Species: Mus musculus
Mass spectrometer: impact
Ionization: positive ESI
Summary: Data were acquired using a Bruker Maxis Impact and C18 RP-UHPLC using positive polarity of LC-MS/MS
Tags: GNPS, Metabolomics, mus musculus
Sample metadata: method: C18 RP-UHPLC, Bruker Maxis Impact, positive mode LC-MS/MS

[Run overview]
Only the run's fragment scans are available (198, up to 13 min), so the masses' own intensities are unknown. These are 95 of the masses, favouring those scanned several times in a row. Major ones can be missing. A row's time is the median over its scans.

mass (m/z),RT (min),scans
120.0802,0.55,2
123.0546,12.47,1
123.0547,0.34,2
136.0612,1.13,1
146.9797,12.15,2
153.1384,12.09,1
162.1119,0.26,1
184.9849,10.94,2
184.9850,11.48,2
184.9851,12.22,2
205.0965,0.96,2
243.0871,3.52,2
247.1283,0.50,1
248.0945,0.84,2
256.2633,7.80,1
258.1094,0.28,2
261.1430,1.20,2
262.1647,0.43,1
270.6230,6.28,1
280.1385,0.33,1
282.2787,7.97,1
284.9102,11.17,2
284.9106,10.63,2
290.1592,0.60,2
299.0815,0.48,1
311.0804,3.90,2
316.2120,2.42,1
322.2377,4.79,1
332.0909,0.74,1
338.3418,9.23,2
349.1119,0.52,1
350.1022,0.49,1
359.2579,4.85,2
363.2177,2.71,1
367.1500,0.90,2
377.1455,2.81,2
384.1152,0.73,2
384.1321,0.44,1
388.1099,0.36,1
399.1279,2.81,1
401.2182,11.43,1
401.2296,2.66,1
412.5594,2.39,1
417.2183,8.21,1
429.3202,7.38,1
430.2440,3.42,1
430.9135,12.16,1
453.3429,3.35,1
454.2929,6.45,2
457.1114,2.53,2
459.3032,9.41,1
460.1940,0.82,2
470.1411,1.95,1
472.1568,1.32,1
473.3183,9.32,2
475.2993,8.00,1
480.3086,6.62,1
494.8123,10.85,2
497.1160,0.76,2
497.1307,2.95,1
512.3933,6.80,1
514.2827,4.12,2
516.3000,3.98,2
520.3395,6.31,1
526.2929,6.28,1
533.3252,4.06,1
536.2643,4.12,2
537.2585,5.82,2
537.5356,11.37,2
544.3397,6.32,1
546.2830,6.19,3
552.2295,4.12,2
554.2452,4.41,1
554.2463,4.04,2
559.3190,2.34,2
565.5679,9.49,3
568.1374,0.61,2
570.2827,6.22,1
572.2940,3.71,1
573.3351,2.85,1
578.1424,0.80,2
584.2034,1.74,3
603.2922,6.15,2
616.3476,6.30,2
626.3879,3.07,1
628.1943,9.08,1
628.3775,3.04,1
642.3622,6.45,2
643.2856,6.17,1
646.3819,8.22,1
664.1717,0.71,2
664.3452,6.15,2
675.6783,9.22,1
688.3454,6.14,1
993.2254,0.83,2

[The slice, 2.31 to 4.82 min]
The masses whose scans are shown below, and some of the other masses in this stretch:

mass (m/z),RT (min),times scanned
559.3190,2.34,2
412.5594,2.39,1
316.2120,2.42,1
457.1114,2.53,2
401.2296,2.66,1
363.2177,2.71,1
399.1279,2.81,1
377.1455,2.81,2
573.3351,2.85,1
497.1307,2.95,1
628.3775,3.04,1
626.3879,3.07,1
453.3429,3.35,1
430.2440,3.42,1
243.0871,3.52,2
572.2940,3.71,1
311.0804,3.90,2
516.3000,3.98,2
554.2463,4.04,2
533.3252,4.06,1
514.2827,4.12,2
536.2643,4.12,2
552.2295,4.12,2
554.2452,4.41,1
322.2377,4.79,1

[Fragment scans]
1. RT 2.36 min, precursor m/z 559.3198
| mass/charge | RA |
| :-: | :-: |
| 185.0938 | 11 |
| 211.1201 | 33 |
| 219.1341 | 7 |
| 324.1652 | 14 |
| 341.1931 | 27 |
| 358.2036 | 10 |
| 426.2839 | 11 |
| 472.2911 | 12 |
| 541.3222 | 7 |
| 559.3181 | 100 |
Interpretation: C23H43N8O8+; most likely C23H42N8O8 as [M+H]+. No structure assigned. Estimated probability 0.70.
Assigned peaks: 185.0938: C11H11N3+•; 211.1201: C11H17NO3+•; 358.2036: C10H28N7O7+; 559.3181: C23H43N8O8+ (precursor)

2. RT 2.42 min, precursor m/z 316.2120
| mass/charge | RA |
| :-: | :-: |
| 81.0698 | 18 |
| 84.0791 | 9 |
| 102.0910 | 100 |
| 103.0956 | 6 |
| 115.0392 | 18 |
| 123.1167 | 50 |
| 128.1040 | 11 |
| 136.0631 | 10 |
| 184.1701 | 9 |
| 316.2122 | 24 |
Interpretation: C16H30NO5+; most likely C16H29NO5 as [M+H]+. No structure assigned. Estimated probability 0.90. Likely class: Fatty Acyls.
Assigned peaks: 81.0698: C6H9+; 102.0910: C5H12NO+; 115.0392: C5H7O3+; 123.1167: C9H15+; 184.1701: C11H22NO+; 316.2122: C16H30NO5+ (precursor)
Candidates for C16H29NO5 [M+H]+, with the chance of each: COC(=O)CCC(=O)OCCN1C(C)(C)CC(O)CC1(C)C 11%; CC1(C)CC(OC(=O)CCCC(=O)O)CC(C)(C)N1CCO (in silico) 3%; COC(=O)CCC(=O)OC1CC(C)(C)N(CCO)C(C)(C)C1 (in silico) 3%; other 83%

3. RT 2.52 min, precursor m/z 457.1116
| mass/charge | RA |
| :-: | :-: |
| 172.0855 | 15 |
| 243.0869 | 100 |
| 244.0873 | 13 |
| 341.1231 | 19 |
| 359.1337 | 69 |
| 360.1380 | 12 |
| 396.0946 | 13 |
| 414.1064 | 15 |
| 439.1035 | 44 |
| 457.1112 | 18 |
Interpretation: Likely flavin mononucleotide, Cc1cc2nc3c(O)nc(=O)nc-3n(CC(O)C(O)C(O)COP(=O)(O)O)c2cc1C (C17H21N4O9P, [M+H]+). Estimated probability 0.85. Likely class: Pteridines and derivatives.
Assigned peaks: 172.0855: C10H10N3+; 359.1337: C17H19N4O5+ from *CC(O)C(O)C(O)Cn1c2nc(=O)nc(O)c-2nc2cc(C)c(C)cc21; 396.0946: C16H19N3O7P+ (CH3NO2 lost); 414.1064: C16H21N3O8P+ (HNCO lost); 457.1112: C17H22N4O9P+ (precursor)
Candidates for C17H21N4O9P [M+H]+, with the chance of each: flavin mononucleotide, Cc1cc2nc3c(O)nc(=O)nc-3n(CC(O)C(O)C(O)COP(=O)(O)O)c2cc1C 85%; Cc1cc2nc3c(=O)[nH]c(=O)nc-3n(CC(O)C(OP(=O)(O)O)C(O)CO)c2cc1C 3%; other 12%

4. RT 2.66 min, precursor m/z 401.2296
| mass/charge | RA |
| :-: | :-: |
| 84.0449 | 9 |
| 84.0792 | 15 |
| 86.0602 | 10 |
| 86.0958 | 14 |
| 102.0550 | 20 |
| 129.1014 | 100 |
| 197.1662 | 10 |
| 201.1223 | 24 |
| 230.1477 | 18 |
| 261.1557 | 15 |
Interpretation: Fragments with one fitting formula: 102.0550 C4H8NO2+, 86.0958 C5H12N+, 86.0602 C4H8NO+, 84.0449 C4H6NO+. No formula scored well. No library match.

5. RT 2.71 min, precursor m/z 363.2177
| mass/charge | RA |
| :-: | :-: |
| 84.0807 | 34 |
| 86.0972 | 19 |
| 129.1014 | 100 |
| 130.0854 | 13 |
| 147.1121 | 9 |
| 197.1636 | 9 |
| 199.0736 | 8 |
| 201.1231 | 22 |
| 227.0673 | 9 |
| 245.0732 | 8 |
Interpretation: Fragments with one fitting formula: 147.1121 C6H15N2O2+, 84.0807 C5H10N+. No formula scored well. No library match.

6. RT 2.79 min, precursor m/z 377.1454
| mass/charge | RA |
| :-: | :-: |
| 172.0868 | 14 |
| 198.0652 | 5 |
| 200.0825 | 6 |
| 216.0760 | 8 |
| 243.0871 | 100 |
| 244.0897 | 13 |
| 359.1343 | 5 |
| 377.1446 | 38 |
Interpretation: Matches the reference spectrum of Riboflavin. Formula C17H20N4O6, ion [M+H]+, structure Cc1cc2nc3c(=O)[nH]c(=O)nc-3n(CC(O)C(O)C(O)CO)c2cc1C.
Assigned peaks: 172.0868: C10H10N3+; 198.0652: C11H8N3O+; 243.0871: C12H11N4O2+ from *n1c2nc(=O)[nH]c(=O)c-2nc2cc(C)c(C)cc21; 359.1343: C17H19N4O5+ (H2O lost); 377.1446: C17H21N4O6+ (precursor)

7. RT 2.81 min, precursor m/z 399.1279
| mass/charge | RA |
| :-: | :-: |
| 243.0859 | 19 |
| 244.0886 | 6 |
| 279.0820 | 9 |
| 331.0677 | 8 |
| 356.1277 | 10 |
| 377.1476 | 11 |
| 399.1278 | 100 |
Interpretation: Elutes with scan 6, and together they fit one molecule, C17H20N4O6, as [M+H]+ there and [M+Na]+ here. Tentatively Riboflavin, Cc1cc2nc3c(=O)[nH]c(=O)nc-3n(CC(O)C(O)C(O)CO)c2cc1C (C17H20N4O6, [M+Na]+).

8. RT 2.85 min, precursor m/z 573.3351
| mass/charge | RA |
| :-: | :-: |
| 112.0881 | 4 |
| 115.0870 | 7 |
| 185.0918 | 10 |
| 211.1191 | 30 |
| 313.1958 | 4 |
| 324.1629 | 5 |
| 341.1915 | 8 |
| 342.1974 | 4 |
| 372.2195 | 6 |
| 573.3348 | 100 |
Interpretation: C24H45N8O8+; most likely C24H44N8O8 as [M+H]+. No structure assigned. Estimated probability 0.74.
Assigned peaks: 115.0870: C5H11N2O+; 185.0918: C8H13N2O3+; 211.1191: C9H15N4O2+; 372.2195: C11H30N7O7+; 573.3348: C24H45N8O8+ (precursor)

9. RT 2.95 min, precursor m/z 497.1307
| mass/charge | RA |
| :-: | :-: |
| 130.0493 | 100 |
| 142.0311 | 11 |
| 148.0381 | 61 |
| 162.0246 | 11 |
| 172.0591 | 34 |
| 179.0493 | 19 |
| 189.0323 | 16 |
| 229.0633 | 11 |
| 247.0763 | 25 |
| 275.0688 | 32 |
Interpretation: C20H25N4O9S+; most likely C20H24N4O9S as [M+H]+. No structure assigned. Estimated probability 0.81. Likely class: Carboxylic acids and derivatives.
Assigned peaks: 130.0493: C5H8NO3+; 142.0311: C6H8NOS+; 148.0381: C8H6NO2+; 162.0246: C8H6N2S+•; 172.0591: C7H10NO4+; 179.0493: C13H7O+; 247.0763: C5H15N2O9+
Candidates for C20H24N4O9S [M+H]+, with the chance of each: CC(=O)NC(CCC(=O)NC(CSC(=O)c1ccccc1NC=O)C(=O)NCC(=O)O)C(=O)O (in silico) 10%; other 90%

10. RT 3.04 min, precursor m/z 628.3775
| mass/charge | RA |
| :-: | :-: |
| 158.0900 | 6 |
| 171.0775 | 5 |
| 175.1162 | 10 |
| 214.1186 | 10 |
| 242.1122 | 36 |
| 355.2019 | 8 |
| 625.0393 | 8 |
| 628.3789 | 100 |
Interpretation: Tentative composition C27H50N9O8+. Estimated probability 0.53.
Assigned peaks: 171.0775: C10H9N3+•; 214.1186: C9H16N3O3+; 242.1122: C10H16N3O4+; 355.2019: C10H27N8O6+; 628.3789: C27H50N9O8+ (precursor)

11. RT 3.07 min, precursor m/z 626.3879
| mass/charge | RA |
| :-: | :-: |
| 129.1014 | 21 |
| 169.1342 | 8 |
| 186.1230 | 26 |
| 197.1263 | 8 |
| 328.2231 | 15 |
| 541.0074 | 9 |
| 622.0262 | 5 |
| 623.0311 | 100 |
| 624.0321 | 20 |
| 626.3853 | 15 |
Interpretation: C29H52N7O8+; most likely C29H51N7O8 as [M+H]+. No structure assigned. Some main peaks are unassigned, so the spectrum may be mixed.

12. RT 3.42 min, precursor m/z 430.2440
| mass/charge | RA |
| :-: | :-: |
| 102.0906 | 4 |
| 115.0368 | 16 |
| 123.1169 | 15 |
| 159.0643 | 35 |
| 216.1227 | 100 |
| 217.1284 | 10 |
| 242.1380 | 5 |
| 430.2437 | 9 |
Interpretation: Likely COC(=O)CCC(=O)OCCN1C(C)(C)CC(OC(=O)CCC(=O)OC)CC1(C)C (C21H35NO8, [M+H]+). Estimated probability 0.78. Likely class: Carboxylic acids and derivatives.
Assigned peaks: 102.0906: C5H12NO+; 123.1169: C9H15+; 159.0643: C7H11O4+ from *CCOC(=O)CCC(=O)OC; 216.1227: C10H18NO4+; 242.1380: C12H20NO4+; 430.2437: C21H36NO8+ (precursor)
Candidates for C21H35NO8 [M+H]+, with the chance of each: COC(=O)CCC(=O)OCCN1C(C)(C)CC(OC(=O)CCC(=O)OC)CC1(C)C 78%; other 22%

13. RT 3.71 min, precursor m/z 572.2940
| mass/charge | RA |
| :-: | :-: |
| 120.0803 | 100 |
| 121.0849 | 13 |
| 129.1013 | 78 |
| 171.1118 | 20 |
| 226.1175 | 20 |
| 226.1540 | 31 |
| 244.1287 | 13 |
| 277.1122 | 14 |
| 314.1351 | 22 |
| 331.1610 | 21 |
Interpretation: Fragments with one fitting formula: 120.0803 C8H10N+. No formula scored well. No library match.

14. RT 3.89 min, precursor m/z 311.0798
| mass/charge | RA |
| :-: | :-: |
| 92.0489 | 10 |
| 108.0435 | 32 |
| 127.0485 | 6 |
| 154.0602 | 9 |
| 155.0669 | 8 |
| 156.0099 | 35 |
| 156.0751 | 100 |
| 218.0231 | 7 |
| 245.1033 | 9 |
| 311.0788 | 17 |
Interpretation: Likely Sulfadimethoxine, COc1cc(NS(=O)(=O)c2ccc(N)cc2)nc(OC)n1 (C12H14N4O4S, [M+H]+). Some main peaks are unassigned, so the spectrum may be mixed.

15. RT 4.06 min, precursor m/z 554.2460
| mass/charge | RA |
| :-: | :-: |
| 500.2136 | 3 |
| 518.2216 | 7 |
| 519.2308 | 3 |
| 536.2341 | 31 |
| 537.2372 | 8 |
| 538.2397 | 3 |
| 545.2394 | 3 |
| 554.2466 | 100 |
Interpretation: Neutral losses: H2O to 536.2341, 2 H2O to 518.2216. No formula scored well. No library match.

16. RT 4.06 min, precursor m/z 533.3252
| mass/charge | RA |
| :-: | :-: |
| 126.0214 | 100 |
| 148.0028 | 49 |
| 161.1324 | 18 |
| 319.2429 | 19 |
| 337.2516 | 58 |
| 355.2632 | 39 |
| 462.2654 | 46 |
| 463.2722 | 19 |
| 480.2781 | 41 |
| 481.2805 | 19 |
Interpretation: [M+NH4]+ of C26H45NO7S; probably taurohyocholic acid, CC(CCC(=O)NCCS(=O)(=O)O)C1CCC2C3C(O)C(O)C4CC(O)CCC4(C)C3CCC12C or a near isomer. Estimated probability 0.79. Likely class: Steroids and steroid derivatives.
Assigned peaks: 126.0214: C2H8NO3S+; 161.1324: C12H17+; 462.2654: C26H40NO4S+; 463.2722: C23H43O7S+ (C3H6N2 lost); 480.2781: C26H42NO5S+ (2 H2O + NH3 lost)
Candidates for C26H45NO7S [M+NH4]+, with the chance of each: taurohyocholic acid, CC(CCC(=O)NCCS(=O)(=O)O)C1CCC2C3C(O)C(O)C4CC(O)CCC4(C)C3CCC12C 18%; CC(CCC(=O)NCCS(=O)(=O)O)C1CCC2C3(O)CCC4CC(O)CCC4(C)C3CC(O)C12C 6%; other 76%

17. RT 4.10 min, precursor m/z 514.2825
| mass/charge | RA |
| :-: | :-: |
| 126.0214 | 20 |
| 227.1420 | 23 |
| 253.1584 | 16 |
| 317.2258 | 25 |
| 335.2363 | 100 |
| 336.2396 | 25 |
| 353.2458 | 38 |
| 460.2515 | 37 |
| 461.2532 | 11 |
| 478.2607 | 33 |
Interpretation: Likely 7-oxo-taurodeoxycholate, CC(CCC(=O)NCCS(=O)(=O)O)C1CCC2C3C(=O)CC4CC(O)CCC4(C)C3CC(O)C12C (C26H43NO7S, [M+H]+). Estimated probability 0.70. Likely class: Steroids and steroid derivatives.
Assigned peaks: 126.0214: C2H8NO3S+; 227.1420: C16H19O+; 253.1584: C18H21O+; 317.2258: C24H29+; 335.2363: C24H31O+; 353.2458: C24H33O2+; 460.2515: C26H38NO4S+ (3 H2O lost); 478.2607: C26H40NO5S+ (2 H2O lost)
Candidates for C26H43NO7S [M+H]+, with the chance of each: 7-oxo-taurodeoxycholate, CC(CCC(=O)NCCS(=O)(=O)O)C1CCC2C3C(=O)CC4CC(O)CCC4(C)C3CC(O)C12C 70%; other 30%

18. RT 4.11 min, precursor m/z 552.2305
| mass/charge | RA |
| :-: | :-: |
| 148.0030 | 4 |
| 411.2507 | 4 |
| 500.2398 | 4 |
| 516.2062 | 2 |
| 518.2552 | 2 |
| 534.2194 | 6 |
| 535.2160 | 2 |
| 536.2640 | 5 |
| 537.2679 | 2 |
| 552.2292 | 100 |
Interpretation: Neutral losses: H2O to 534.2194, 2 H2O to 516.2062. No formula scored well. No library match.

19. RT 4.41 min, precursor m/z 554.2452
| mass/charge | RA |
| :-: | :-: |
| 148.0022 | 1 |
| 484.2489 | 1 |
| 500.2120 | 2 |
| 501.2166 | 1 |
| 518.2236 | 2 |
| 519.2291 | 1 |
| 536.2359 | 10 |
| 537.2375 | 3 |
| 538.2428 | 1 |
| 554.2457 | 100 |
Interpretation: Neutral losses: 2 H2O to 518.2236, 3 H2O to 500.2120. No formula scored well. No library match.

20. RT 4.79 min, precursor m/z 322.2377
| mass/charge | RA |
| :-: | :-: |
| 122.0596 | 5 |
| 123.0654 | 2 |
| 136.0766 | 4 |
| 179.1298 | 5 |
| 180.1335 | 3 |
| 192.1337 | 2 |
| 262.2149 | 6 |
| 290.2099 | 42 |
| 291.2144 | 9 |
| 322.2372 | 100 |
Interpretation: Tentatively methyl 12-(5-hydroxy-6-methyl-2-pyridinyl)dodecanoate, COC(=O)CCCCCCCCCCCc1ccc(O)c(C)n1 or a related isomer (C19H31NO3, [M+H]+). Estimated probability 0.51.
Assigned peaks: 122.0596: C7H8NO+; 179.1298: C11H17NO+•; 262.2149: C17H28NO+ (C2H4O2 lost); 290.2099: C18H28NO2+ (CH4O lost); 322.2372: C19H32NO3+ (precursor)
Candidates for C19H31NO3 [M+H]+, with the chance of each: methyl 12-(5-hydroxy-6-methyl-2-pyridinyl)dodecanoate, COC(=O)CCCCCCCCCCCc1ccc(O)c(C)n1 27%; other 73%

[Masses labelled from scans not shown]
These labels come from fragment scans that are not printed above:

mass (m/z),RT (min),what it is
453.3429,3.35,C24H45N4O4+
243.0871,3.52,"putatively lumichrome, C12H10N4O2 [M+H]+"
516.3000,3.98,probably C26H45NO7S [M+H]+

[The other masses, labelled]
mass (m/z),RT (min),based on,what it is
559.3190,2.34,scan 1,probably C23H42N8O8 [M+H]+
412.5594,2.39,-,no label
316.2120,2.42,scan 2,probably C16H29NO5 [M+H]+
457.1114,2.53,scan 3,"likely flavin mononucleotide, C17H21N4O9P [M+H]+"
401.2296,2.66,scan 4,no label
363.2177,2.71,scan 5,no label
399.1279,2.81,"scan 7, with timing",probably [M+Na]+ of the molecule that gives 377.1455 (putatively Riboflavin)
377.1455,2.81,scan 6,"putatively Riboflavin, C17H20N4O6 [M+H]+"
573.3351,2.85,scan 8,probably C24H44N8O8 [M+H]+
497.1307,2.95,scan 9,probably C20H24N4O9S [M+H]+
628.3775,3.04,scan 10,tentatively C27H50N9O8+
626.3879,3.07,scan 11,probably C29H51N7O8 [M+H]+ (the spectrum may be mixed)
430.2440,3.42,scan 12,"likely COC(=O)CCC(=O)OCCN1C(C)(C)CC(OC(=O)CCC(=O)OC)CC1(C)C, C21H35NO8 [M+H]+, usually a lab contaminant"
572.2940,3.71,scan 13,no label
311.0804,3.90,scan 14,"likely Sulfadimethoxine, C12H14N4O4S [M+H]+ (the spectrum may be mixed), often an added standard"
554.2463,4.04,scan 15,no label
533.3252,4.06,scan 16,"likely taurohyocholic acid or an isomer, C26H45NO7S [M+NH4]+"
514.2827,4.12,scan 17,"likely 7-oxo-taurodeoxycholate, C26H43NO7S [M+H]+"
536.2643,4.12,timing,probably [M+Na]+ of the molecule that gives 514.2827 (likely 7-oxo-taurodeoxycholate)
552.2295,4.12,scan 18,no label
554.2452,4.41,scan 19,no label
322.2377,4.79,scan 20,"tentatively methyl 12-(5-hydroxy-6-methyl-2-pyridinyl)dodecanoate or an isomer, C19H31NO3 [M+H]+"

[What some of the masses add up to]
- At 2.81 min, 2 masses probably come from one molecule, putatively Riboflavin (C17H20N4O6): 377.1455 [M+H]+ and 399.1279 [M+Na]+.
- At 4.12 min, 2 masses probably come from one molecule, likely 7-oxo-taurodeoxycholate (C26H43NO7S): 514.2827 [M+H]+ and 536.2643 [M+Na]+.